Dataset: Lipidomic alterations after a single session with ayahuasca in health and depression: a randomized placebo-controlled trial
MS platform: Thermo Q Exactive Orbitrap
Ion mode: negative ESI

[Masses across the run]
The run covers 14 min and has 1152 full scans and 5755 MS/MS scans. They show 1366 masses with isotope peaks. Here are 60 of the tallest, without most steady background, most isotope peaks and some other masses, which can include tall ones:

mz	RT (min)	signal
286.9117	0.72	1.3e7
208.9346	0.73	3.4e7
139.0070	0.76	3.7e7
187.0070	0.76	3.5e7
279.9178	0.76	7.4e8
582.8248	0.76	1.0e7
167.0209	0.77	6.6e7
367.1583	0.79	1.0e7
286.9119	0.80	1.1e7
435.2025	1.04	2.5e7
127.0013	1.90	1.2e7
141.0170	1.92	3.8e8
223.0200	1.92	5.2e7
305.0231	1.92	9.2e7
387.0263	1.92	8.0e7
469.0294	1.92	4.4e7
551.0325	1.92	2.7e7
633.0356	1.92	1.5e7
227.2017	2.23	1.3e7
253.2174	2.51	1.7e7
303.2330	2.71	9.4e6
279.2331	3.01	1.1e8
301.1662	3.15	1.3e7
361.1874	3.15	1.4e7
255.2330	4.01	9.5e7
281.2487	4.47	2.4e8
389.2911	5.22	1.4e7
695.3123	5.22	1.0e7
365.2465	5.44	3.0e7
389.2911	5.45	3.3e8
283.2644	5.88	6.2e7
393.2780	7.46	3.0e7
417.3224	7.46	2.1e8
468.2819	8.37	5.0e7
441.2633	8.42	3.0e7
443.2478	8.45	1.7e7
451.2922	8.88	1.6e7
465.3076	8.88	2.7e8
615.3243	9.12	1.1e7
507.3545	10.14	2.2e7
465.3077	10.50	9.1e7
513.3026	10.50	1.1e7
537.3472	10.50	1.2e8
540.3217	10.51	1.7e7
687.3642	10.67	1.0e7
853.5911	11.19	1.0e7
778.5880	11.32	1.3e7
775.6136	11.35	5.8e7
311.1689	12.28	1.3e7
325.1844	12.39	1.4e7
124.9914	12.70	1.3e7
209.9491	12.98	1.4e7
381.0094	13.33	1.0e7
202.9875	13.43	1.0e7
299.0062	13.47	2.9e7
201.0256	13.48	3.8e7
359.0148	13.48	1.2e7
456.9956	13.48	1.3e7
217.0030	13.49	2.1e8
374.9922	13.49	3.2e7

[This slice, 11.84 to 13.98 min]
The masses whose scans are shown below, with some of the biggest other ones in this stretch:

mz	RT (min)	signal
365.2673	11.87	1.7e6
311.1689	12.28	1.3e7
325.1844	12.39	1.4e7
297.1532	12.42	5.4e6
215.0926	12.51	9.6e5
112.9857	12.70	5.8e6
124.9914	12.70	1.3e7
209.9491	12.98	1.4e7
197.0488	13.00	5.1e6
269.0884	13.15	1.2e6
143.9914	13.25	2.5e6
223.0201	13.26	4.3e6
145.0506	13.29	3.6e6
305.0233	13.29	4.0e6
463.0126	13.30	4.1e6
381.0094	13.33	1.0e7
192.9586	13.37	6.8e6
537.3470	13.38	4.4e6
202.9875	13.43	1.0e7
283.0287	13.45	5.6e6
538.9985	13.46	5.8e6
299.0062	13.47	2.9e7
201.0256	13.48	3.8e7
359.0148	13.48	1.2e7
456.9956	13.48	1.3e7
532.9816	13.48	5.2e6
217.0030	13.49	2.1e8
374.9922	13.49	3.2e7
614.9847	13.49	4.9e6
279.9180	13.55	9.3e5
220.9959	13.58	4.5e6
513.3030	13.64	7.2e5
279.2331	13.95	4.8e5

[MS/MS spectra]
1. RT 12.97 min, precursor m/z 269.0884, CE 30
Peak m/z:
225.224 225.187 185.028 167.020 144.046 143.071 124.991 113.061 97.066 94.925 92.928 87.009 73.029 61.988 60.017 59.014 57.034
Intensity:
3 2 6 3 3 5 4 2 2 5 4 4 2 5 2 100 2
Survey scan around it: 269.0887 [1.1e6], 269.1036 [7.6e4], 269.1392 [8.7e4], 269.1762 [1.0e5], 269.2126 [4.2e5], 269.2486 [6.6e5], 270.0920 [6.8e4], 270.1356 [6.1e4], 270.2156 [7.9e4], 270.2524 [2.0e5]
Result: Tentative formulas, best first: C9H17O9-, score 0.64; C10H21O4S2-, score 0.36. Assuming C9H17O9-: assigned ions: 143.071 C7H11O3-, 59.014 C2H3O2-. The spectrum may be mixed.

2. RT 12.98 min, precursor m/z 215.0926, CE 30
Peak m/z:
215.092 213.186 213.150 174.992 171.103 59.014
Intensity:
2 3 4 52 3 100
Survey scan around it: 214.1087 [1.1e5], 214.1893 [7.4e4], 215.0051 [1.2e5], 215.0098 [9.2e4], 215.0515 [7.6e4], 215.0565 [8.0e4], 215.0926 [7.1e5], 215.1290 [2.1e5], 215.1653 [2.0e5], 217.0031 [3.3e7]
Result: Ion formula probably C10H15O5-. The spectrum may be mixed.

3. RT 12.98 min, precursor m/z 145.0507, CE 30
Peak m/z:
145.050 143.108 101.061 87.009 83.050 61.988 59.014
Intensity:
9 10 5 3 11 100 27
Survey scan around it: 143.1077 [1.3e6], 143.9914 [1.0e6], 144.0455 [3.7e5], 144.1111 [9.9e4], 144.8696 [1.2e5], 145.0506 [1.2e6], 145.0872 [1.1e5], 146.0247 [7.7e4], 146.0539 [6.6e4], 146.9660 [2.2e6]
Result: Assigned product ions: 83.050 C5H7O-, 59.014 C2H3O2-. The ion is C6H9O4-. Much of the strong signal is not assigned to this ion.

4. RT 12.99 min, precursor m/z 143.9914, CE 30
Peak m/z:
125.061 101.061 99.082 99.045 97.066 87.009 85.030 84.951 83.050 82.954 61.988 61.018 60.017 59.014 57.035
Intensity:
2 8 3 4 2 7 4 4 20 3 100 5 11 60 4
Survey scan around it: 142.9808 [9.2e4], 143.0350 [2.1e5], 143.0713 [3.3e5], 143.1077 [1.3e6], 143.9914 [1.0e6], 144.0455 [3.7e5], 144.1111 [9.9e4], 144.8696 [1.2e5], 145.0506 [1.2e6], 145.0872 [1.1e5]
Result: Reads as salt cluster ion (C2H3NO5Na-).

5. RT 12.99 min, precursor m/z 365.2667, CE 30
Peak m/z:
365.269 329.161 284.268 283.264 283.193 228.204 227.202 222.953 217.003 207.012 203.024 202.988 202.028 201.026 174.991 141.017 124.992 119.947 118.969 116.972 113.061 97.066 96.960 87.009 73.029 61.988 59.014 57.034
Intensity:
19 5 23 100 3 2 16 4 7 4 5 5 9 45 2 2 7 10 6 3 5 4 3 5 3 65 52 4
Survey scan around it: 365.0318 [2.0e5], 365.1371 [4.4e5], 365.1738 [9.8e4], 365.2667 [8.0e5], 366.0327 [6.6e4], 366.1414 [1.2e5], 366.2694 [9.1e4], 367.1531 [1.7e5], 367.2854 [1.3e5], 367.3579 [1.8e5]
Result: By mass alone: 113.061 C6H9O2-, 59.014 C2H3O2-. The spectrum may be mixed.

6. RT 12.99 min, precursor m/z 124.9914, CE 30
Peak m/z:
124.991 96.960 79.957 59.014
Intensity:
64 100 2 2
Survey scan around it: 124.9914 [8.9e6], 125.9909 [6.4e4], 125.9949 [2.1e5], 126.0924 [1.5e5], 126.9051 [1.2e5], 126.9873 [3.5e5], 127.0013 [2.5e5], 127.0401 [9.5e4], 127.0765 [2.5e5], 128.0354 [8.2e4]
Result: Mass differences fit C2H4 to 96.960. Likely Ethyl sulfate, CCOS(=O)(=O)O (C2H6O4S, [M-H]-).
Candidates for C2H6O4S [M-H]-, with the chance of each:
Ethyl sulfate, CCOS(=O)(=O)O: 0.87
something else: 0.13

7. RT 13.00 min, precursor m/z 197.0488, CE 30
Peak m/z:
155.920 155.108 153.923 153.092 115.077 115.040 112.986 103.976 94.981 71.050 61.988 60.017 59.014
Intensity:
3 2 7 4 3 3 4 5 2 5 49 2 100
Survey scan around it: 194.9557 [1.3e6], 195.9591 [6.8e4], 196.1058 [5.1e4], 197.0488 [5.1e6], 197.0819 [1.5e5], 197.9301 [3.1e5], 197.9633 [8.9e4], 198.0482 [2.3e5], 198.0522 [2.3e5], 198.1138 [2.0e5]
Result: By mass alone: 71.050 C4H7O-, 59.014 C2H3O2-.

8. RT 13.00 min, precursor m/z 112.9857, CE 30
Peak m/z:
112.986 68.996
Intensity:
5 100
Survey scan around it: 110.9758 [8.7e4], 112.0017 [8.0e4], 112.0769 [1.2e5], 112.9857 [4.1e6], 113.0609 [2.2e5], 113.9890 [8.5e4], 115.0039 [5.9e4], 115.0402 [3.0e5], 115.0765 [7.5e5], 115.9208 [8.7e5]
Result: Mass differences fit CO2 to 68.996. [M-H]- of C2HF3O2; best candidate, uncertain: Trifluoroacetic acid, O=C(O)C(F)(F)F.
Candidates for C2HF3O2 [M-H]-, with the chance of each:
Trifluoroacetic acid, O=C(O)C(F)(F)F: 0.60
2,2-difluoro-2-hydroxyacetyl fluoride, O=C(F)C(O)(F)F: 0.06
difluoromethyl carbonofluoridate, O=C(F)OC(F)F: 0.05
something else: 0.29

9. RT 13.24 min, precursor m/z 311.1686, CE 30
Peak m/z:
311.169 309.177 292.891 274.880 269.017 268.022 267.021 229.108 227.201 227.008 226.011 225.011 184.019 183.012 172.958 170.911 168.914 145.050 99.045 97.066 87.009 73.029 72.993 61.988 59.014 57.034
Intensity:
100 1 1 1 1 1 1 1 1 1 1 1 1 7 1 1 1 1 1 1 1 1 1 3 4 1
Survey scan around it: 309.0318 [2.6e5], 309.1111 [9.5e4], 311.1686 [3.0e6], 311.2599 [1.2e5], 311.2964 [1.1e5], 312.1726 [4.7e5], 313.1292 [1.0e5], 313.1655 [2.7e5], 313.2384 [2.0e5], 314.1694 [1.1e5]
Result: The ion is C17H27O3S-.

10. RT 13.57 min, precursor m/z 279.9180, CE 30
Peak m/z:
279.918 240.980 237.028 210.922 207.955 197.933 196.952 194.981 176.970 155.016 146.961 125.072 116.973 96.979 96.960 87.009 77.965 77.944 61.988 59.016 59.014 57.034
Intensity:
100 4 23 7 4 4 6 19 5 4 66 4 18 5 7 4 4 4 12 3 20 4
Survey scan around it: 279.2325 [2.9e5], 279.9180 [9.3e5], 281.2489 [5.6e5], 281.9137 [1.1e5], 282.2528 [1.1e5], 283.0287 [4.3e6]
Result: The ion is C2F6NO4S2-.

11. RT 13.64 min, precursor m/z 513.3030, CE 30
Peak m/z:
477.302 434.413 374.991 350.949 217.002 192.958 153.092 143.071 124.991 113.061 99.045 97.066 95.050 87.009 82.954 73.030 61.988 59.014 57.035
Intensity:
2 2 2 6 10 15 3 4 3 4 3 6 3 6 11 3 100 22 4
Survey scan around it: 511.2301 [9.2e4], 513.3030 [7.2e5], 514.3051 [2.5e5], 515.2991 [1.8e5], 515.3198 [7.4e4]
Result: By mass alone: 97.066 C6H9O-, 87.009 C3H3O3-, 59.014 C2H3O2-. Tentative formulas, best first: C22H45N2O11-, score 0.32.

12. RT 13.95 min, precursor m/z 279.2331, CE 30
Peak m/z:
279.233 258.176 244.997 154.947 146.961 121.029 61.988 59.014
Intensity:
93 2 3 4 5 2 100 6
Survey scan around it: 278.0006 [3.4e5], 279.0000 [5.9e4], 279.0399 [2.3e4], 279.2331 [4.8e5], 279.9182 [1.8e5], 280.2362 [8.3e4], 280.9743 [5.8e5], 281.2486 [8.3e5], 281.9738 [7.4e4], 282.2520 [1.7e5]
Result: The ion is C18H31O2-. Much of the strong signal is not assigned to this ion.

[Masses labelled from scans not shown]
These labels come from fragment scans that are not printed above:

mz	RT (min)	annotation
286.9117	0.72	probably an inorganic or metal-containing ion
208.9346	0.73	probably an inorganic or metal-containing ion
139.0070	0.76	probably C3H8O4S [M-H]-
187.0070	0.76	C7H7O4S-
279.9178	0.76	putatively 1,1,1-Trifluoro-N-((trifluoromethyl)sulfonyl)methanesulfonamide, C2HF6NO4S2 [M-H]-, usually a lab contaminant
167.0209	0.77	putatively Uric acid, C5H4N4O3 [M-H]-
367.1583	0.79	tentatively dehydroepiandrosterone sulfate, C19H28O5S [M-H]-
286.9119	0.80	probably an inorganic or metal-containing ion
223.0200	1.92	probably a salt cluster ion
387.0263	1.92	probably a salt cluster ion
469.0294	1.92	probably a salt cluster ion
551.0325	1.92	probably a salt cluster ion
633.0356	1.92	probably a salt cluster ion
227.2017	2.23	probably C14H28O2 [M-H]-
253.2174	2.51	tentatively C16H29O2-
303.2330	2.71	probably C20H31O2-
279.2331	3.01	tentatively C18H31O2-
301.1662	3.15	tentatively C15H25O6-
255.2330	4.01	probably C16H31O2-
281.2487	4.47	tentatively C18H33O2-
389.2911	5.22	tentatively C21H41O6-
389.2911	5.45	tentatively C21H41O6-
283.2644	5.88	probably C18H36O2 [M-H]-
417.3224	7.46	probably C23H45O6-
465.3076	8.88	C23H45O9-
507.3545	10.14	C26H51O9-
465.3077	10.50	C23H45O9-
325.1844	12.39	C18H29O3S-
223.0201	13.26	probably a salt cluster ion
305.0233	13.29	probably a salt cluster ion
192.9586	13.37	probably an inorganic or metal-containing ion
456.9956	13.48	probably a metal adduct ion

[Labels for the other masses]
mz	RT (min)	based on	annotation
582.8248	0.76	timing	probably [2M+Na-2H]- of the molecule that gives 279.9178 (C2HF6NO4S2), usually a lab contaminant
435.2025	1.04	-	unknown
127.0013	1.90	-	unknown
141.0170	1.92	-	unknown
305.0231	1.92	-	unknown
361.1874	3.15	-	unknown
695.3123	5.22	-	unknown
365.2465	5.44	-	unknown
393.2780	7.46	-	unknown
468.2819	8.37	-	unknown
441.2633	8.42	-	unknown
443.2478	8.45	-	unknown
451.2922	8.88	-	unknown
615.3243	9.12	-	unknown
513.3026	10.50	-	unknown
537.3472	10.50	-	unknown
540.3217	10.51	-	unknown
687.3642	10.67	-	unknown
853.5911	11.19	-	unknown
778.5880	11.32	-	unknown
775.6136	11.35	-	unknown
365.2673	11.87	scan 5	unknown
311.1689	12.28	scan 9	probably C17H27O3S-
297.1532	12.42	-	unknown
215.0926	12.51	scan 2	tentatively C10H15O5- (the spectrum may be mixed)
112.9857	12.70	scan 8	tentatively Trifluoroacetic acid, C2HF3O2 [M-H]-, usually a lab contaminant
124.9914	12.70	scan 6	likely Ethyl sulfate, C2H6O4S [M-H]-
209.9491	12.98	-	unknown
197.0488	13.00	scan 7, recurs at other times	unknown (perhaps background, or a peak's tail)
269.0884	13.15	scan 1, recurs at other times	unknown (perhaps background, or a peak's tail)
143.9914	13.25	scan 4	probably a salt cluster ion
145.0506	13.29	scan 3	probably C6H9O4- (the spectrum may be mixed)
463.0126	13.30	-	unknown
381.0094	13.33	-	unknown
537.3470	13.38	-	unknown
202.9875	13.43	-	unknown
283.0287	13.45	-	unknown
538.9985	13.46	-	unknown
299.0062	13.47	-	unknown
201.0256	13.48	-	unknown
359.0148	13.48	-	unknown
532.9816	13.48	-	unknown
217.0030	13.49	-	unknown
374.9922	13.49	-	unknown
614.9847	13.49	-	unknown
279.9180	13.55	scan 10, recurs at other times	probably C2F6NO4S2- (perhaps background, or a peak's tail)
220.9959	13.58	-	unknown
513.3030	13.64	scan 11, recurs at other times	unknown (perhaps background, or a peak's tail)
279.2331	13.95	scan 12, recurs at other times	probably C18H31O2- (the spectrum may be mixed) (perhaps background, or a peak's tail)

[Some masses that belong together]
- At 0.76 min, 2 masses probably come from one molecule, putatively 1,1,1-Trifluoro-N-((trifluoromethyl)sulfonyl)methanesulfonamide (C2HF6NO4S2), usually a lab contaminant: 279.9178 [M-H]- and 582.8248 [2M+Na-2H]-.